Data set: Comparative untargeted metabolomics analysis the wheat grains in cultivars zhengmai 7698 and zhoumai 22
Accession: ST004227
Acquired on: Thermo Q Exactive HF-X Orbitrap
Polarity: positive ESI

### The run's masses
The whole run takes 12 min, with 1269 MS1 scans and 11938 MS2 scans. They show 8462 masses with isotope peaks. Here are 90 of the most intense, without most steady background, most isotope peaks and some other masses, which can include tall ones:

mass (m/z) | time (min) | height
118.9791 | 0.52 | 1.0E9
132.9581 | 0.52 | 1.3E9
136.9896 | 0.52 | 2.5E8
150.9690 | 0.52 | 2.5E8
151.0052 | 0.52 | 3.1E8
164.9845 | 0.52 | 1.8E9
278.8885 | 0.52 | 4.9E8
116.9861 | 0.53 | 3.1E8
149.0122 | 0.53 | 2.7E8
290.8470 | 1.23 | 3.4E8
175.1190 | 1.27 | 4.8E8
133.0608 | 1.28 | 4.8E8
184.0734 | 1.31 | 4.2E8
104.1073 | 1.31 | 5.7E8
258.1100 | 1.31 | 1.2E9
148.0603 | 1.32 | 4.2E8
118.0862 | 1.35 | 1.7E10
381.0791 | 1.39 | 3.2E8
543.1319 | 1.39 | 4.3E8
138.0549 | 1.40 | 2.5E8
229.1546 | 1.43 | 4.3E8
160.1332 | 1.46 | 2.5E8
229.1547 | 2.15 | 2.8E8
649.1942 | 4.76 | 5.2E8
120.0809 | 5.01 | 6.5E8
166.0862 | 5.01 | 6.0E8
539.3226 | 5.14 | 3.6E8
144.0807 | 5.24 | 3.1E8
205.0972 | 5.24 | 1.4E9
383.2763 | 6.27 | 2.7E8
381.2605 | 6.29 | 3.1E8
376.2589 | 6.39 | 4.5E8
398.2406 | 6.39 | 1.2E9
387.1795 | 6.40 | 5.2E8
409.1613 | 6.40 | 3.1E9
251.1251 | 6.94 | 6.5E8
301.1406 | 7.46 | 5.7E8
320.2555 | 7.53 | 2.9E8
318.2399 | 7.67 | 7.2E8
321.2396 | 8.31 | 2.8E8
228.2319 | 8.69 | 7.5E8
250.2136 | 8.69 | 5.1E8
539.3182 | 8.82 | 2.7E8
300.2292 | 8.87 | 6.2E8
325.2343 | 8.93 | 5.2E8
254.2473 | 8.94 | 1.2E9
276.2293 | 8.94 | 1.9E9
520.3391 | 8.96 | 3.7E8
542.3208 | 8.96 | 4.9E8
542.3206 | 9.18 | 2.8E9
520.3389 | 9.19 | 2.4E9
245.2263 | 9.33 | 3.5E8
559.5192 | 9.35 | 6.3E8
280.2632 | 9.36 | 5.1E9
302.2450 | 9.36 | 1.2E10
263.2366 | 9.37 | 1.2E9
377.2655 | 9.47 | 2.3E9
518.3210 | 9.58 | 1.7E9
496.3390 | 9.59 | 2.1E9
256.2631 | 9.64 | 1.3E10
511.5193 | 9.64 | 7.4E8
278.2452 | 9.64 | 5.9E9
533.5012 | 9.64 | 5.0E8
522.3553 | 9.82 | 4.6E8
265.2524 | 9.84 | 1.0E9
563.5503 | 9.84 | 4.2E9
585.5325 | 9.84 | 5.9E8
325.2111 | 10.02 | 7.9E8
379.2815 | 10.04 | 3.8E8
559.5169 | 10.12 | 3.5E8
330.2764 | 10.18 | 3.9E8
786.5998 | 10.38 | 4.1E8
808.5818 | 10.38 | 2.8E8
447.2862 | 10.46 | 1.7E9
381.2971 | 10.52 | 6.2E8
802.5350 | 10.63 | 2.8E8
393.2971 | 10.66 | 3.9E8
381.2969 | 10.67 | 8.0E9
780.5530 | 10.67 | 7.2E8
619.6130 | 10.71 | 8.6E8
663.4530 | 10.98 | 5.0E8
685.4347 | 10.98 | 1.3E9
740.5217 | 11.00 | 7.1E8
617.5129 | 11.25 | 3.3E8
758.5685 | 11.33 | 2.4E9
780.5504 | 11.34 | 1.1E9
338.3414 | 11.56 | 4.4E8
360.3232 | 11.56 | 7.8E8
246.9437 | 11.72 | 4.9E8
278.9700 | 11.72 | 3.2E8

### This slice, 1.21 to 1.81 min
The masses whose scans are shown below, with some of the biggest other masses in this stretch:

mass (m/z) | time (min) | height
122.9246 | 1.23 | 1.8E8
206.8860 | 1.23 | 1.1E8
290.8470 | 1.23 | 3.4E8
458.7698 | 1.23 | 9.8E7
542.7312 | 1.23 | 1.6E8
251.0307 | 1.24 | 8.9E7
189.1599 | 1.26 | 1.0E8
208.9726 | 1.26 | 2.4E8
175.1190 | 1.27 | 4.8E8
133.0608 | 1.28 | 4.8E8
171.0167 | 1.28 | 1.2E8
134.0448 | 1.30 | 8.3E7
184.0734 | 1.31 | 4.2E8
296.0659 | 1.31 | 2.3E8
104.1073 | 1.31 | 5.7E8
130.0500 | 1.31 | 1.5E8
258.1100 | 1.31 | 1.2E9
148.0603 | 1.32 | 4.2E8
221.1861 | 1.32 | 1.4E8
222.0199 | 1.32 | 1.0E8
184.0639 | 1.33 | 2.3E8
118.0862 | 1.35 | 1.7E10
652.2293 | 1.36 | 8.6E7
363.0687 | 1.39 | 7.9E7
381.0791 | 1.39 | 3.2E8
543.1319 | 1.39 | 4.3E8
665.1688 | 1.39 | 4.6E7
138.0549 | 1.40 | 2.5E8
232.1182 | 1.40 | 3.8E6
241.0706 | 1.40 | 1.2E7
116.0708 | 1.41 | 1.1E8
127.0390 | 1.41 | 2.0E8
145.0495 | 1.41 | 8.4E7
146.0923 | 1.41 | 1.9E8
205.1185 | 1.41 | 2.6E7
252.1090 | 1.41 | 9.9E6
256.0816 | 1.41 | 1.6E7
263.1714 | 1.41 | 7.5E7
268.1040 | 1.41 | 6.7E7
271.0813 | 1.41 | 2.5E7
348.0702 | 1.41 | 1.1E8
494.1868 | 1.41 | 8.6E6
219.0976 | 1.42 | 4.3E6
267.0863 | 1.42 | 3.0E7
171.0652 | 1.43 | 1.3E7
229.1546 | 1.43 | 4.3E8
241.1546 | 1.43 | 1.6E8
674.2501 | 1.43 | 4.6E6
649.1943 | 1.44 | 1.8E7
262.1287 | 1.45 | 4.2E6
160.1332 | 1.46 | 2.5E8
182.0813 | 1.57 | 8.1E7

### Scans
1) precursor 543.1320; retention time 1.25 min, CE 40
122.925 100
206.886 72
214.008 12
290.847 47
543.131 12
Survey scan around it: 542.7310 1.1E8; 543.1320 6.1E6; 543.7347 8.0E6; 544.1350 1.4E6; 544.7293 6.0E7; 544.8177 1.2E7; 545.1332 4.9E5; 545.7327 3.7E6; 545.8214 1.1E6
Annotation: Best ion formula, uncertain: C21H28NaO15+. This scan alone may not settle the call. Some main peaks are unassigned, so the spectrum may be mixed. The spectrum may be mixed.

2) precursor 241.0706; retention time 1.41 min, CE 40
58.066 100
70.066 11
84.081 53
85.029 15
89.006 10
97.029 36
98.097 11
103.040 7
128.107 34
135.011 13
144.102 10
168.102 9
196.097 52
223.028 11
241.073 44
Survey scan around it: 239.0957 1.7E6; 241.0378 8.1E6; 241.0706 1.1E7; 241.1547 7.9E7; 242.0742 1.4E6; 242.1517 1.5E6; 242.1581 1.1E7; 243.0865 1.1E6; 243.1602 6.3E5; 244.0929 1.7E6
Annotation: Fragments with one fitting formula: 103.040 C4H7O3+, 97.029 C5H5O2+, 85.029 C4H5O2+, 70.066 C4H8N+, 58.066 C3H8N+. Formula: undetermined. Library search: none. The spectrum may be mixed.

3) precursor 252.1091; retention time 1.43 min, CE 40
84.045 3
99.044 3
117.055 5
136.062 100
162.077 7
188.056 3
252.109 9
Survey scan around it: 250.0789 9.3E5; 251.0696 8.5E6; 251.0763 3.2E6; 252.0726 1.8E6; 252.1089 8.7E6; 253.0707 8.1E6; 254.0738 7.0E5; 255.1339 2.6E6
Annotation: Level 3: C10H13N5O3 | [M+H]+ | Deoxyadenosine or isomer | n1cn(C2CC(O)C(CO)O2)c2ncnc(N)c12 Alternative with the same formula: cordycepin (Nc1ncnc2c1ncn2C1OC(CO)CC1O). Class: Nucleosides, nucleotides, and analogues > Purine nucleosides.
Annotated peaks: 252.109 precursor; 136.062 C5H6N5+; 117.055 C5H9O3+; 99.044 C5H7O2+

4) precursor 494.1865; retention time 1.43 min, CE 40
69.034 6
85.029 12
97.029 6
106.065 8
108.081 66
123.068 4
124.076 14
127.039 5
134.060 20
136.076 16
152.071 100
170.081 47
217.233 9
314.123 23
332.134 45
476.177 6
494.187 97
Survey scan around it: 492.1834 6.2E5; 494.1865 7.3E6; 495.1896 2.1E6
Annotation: The ion is C20H32NO13+. Confidence 1.00. Likely class: Pyridines and derivatives.
Annotated peaks: 494.187 precursor; 476.177 C20H30NO12+; 332.134 C14H22NO8+; 314.123 C14H20NO7+; 170.081 C8H12NO3+; 152.071 C8H10NO2+; 136.076 C8H10NO+; 134.060 C8H8NO+; 127.039 C6H7O3+; 124.076 C7H10NO+; 108.081 C7H10N+; 106.065 C7H8N+; 97.029 C5H5O2+; 85.029 C4H5O2+; 69.034 C4H5O+

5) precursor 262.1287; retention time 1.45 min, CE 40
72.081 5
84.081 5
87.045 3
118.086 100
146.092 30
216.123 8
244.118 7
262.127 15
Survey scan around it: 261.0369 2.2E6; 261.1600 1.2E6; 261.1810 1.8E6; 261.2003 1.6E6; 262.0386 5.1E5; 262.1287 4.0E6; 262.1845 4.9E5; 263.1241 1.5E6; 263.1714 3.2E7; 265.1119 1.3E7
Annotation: The ion is C11H20NO6+. Confidence 0.99. Likely class: Carboxylic acids and derivatives.
Annotated peaks: 262.127 precursor; 244.118 C11H18NO5+; 216.123 C10H18NO4+; 118.086 C5H12NO2+; 84.081 C5H10N+; 72.081 C4H10N+
Candidates for C11H21NO7 [M+H-H2O]+, with the chance of each: CC(C)C(NCC(=O)C(O)C(O)C(O)CO)C(=O)O, p=7%; Fructosyl valine, CC(C)C(NC1(CO)OC(CO)C(O)C1O)C(=O)O, p=6%; N-(1-Deoxy-1-fructosyl)valine, CC(C)C(NCC1(O)OC(CO)C(O)C1O)C(=O)O, p=5%; none of these, p=82%

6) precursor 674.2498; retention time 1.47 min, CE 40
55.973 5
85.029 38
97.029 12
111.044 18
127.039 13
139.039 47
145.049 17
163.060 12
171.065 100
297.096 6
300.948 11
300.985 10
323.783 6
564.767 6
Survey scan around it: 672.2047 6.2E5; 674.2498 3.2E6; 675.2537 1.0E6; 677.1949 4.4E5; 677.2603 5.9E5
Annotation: C26H44NO19+; most likely C26H40O19 as [M+NH4]+. No structure assigned. Confidence 0.98.
Annotated peaks: 171.065 C8H11O4+; 163.060 C6H11O5+; 145.049 C6H9O4+; 139.039 C7H7O3+; 127.039 C6H7O3+; 111.044 C6H7O2+; 97.029 C5H5O2+; 85.029 C4H5O2+

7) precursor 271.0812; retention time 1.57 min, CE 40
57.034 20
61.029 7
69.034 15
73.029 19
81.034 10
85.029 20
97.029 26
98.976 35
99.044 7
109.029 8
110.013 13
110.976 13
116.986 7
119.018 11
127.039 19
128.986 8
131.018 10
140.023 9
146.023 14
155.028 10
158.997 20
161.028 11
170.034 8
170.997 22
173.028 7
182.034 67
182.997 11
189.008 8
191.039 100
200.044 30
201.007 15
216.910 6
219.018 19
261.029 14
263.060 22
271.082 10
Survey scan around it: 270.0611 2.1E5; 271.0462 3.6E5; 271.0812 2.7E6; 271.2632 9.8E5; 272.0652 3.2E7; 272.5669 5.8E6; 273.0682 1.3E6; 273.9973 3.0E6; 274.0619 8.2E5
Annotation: Best ion formula, uncertain: C12H15O7+. Another ion of the same compound would help confirm this. Some main peaks are unassigned, so the spectrum may be mixed.

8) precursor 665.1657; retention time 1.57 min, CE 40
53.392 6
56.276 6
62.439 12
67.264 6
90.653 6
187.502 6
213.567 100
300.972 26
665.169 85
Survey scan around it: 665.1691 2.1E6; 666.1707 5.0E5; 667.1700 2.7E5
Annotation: Best ion formula, uncertain: C25H38KO18+. Another ion of the same compound would help confirm this. Some main peaks are unassigned, so the spectrum may be mixed.

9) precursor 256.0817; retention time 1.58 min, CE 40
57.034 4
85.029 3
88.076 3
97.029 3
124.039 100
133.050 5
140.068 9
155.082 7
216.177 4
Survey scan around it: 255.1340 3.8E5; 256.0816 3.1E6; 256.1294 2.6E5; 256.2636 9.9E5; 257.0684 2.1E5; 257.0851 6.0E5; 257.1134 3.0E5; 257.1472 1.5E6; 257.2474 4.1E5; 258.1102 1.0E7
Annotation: [M]+ of C11H14NO6, probably ribosylnicotinic acid, O=C([O-])c1ccc[n+](C2OC(CO)C(O)C2O)c1. Confidence 0.81. Likely class: Organooxygen compounds.
Annotated peaks: 133.050 C5H9O4+; 124.039 C6H6NO2+
Candidates for C11H13NO6 [M]+, with the chance of each: ribosylnicotinic acid, O=C([O-])c1ccc[n+](C2OC(CO)C(O)C2O)c1, p=81%; none of these, p=19%

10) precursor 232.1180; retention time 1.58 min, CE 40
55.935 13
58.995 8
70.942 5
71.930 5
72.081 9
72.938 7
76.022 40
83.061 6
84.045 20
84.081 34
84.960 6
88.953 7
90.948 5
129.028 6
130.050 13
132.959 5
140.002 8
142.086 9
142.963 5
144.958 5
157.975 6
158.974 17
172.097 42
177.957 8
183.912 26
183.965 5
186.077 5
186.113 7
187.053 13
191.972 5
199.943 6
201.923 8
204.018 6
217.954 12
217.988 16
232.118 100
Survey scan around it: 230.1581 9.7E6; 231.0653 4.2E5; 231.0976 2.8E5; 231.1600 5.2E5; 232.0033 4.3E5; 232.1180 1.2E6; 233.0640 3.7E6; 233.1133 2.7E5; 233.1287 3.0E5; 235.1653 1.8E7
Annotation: Best ion formula, uncertain: C10H18NO5+. This scan alone may not settle the call.

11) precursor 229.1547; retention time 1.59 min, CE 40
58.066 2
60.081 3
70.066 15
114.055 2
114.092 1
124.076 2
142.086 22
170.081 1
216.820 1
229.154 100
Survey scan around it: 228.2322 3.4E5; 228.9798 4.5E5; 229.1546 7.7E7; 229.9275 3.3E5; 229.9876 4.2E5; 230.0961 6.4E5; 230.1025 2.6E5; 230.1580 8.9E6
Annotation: [M]+ of C11H21N2O3, probably Tmap, CC(C(=O)N1CCCC1C(=O)[O-])[N+](C)(C)C. Confidence 0.70.
Annotated peaks: 229.154 precursor; 170.081 C8H12NO3+; 142.086 C7H12NO2+; 124.076 C7H10NO+; 114.092 C6H12NO+; 114.055 C5H8NO2+; 70.066 C4H8N+ pyrrolinium (proline/pyrrolidine immonium); 60.081 C3H10N+ protonated trimethylamine; 58.066 C3H8N+
Candidates for C11H20N2O3 [M]+, with the chance of each: Tmap, CC(C(=O)N1CCCC1C(=O)[O-])[N+](C)(C)C, p=70%; none of these, p=30%

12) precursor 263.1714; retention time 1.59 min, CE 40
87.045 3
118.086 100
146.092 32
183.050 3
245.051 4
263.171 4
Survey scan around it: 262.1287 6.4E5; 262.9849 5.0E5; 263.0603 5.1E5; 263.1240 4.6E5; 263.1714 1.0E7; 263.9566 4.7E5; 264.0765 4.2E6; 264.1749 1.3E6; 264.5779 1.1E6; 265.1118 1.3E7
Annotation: Tentative formulas, best first: C10H23N4O4+, score 0.52. Top candidate: [M+H]+ of C10H22N4O4. Under C10H23N4O4+: peaks explained: 146.092 C5H12N3O2+, 118.086 C5H12NO2+. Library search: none.

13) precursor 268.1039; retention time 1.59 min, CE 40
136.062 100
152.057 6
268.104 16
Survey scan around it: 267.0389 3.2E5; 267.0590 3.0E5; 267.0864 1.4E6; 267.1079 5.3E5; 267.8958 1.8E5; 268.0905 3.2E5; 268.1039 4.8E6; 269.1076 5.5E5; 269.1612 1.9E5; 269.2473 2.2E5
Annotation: Likely Adenosine, Nc1ncnc2c1ncn2C1OC(CO)C(O)C1O or a close isomer (C10H13N5O4, [M+H]+). Confidence 0.70.
Annotated peaks: 268.104 precursor; 152.057 C5H6N5O+; 136.062 C5H6N5+
Candidates for C10H13N5O4 [M+H]+, with the chance of each: Adenosine, Nc1ncnc2c1ncn2C1OC(CO)C(O)C1O, p=45%; none of these, p=55%

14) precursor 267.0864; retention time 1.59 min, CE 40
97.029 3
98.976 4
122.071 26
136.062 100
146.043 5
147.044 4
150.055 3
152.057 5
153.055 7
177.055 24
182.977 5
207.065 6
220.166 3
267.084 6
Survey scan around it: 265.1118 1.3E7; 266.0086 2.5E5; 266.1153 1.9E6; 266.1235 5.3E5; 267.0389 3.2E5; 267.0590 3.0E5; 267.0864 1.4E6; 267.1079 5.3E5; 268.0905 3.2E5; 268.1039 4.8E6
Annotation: Best ion formula, uncertain: C13H15O6+. Another ion of the same compound would help confirm this. Some main peaks are unassigned, so the spectrum may be mixed.

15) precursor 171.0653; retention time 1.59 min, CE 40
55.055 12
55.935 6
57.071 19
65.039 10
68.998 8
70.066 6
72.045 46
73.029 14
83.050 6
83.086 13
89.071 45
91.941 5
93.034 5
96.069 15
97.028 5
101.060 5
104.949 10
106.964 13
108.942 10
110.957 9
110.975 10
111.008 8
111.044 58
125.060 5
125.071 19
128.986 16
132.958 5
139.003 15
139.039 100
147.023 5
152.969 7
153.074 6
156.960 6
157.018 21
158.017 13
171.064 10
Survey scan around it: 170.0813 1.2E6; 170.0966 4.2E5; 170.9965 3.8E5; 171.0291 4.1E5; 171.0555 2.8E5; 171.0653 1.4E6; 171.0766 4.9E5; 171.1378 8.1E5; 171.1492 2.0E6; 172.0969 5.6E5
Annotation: C8H11O4+; most likely C8H10O4 as [M+H]+. No structure assigned. This scan alone may not settle the call. Confidence 0.79. The spectrum may be mixed.
Annotated peaks: 171.064 precursor; 139.039 C7H7O3+; 125.060 C7H9O2+; 111.044 C6H7O2+; 111.008 C5H3O3+; 101.060 C5H9O2+; 97.028 C5H5O2+; 93.034 C6H5O+; 83.086 C6H11+; 83.050 C5H7O+; 73.029 C3H5O2+; 68.998 C3HO2+; 65.039 C5H5+; 57.071 C4H9+; 55.055 C4H7+

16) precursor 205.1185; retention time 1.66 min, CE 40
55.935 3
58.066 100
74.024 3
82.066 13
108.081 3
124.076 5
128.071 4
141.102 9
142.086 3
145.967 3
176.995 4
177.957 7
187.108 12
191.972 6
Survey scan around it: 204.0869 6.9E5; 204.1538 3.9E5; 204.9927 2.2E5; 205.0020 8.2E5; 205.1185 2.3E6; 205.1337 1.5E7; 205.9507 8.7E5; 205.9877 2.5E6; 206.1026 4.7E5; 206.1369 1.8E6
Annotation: C8H17N2O4+; most likely C8H16N2O4 as [M+H]+. No structure assigned. Confidence 0.83. Likely class: Carboxylic acids and derivatives. The spectrum may be mixed.
Annotated peaks: 187.108 C8H15N2O3+; 141.102 C7H13N2O+; 128.071 C6H10NO2+; 124.076 C7H10NO+; 82.066 C5H8N+; 58.066 C3H8N+

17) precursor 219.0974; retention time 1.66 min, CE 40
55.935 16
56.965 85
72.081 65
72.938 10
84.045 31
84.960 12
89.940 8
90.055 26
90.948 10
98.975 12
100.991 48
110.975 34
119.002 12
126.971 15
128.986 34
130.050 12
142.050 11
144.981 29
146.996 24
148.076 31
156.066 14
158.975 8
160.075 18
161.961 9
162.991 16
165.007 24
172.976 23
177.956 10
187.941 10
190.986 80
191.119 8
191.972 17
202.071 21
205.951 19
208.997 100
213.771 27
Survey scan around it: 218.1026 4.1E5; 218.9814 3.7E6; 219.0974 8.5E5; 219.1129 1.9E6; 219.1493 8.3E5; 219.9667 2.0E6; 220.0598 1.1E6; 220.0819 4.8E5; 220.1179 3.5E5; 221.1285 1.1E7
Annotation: Best ion formula, uncertain: C8H15N2O5+. The call may need more than this one scan. The spectrum may be mixed.

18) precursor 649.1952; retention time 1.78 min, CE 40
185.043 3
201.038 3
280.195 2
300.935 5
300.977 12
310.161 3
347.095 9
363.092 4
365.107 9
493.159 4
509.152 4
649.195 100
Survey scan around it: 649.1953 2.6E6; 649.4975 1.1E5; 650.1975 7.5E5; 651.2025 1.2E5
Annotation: Best ion formula, uncertain: C25H38NaO18+. Confidence 0.86.
Annotated peaks: 649.195 precursor; 509.152 C20H29O15+; 493.159 C20H29O14+; 365.107 C12H22NaO11+; 347.095 C12H20NaO10+; 201.038 C6H10NaO6+; 185.043 C6H10NaO5+
Candidates for C25H38O18 [M+Na]+, with the chance of each: COc1cc(O)ccc1OC1OC(COC2OC(COC3OC(CO)C(O)C(O)C3O)C(O)C(O)C2O)C(O)C(O)C1O, p=12%; none of these, p=88%

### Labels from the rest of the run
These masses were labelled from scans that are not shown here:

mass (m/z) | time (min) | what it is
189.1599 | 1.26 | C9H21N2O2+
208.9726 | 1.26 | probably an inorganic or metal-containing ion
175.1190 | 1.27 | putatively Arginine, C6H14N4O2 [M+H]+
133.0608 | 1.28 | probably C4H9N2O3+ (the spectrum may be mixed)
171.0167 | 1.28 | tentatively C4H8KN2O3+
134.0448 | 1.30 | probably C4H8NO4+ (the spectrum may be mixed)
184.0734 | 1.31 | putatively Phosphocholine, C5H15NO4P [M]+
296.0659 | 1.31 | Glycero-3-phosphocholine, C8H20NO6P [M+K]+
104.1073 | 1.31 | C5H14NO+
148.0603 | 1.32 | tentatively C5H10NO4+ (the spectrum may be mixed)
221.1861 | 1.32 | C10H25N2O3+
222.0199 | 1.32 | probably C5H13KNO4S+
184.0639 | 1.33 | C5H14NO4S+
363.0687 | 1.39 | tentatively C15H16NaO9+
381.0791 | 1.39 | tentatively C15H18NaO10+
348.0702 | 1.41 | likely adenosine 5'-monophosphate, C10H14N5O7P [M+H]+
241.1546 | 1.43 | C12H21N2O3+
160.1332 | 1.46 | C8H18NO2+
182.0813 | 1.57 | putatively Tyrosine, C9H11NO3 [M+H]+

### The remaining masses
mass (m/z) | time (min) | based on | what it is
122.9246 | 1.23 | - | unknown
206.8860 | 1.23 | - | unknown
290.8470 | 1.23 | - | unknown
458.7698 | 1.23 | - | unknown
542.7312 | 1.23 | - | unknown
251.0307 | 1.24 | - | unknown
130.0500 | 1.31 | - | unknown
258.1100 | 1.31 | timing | probably [M+H]+ of the molecule that gives 296.0659 (Glycero-3-phosphocholine)
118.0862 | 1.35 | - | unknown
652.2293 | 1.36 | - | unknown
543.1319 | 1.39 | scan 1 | tentatively C21H28NaO15+ (the spectrum may be mixed)
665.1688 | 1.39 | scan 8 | tentatively C25H38KO18+ (the spectrum may be mixed)
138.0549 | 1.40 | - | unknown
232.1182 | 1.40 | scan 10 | tentatively C10H18NO5+
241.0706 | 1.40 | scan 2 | unknown
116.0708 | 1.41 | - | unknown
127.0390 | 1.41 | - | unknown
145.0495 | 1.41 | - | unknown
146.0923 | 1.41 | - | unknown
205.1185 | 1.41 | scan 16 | probably C8H16N2O4 [M+H]+ (the spectrum may be mixed)
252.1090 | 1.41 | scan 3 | tentatively Deoxyadenosine or an isomer, C10H13N5O3 [M+H]+
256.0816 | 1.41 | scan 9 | likely ribosylnicotinic acid, C11H14NO6 [M]+
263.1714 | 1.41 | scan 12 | unknown
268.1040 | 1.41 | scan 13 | likely Adenosine or an isomer, C10H13N5O4 [M+H]+
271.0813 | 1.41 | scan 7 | tentatively C12H15O7+ (the spectrum may be mixed)
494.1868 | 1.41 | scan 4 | C20H32NO13+
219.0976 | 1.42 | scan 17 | tentatively C8H15N2O5+ (the spectrum may be mixed)
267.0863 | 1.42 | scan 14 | tentatively C13H15O6+ (the spectrum may be mixed)
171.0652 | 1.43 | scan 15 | probably C8H10O4 [M+H]+ (the spectrum may be mixed)
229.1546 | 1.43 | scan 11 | likely Tmap, C11H21N2O3 [M]+
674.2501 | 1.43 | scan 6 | probably C26H40O19 [M+NH4]+
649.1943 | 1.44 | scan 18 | tentatively C25H38NaO18+
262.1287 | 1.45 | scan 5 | C11H20NO6+

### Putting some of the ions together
- At 1.31 min, 2 masses probably come from one molecule, Glycero-3-phosphocholine (C8H20NO6P): 296.0659 [M+K]+ and 258.1100 [M+H]+.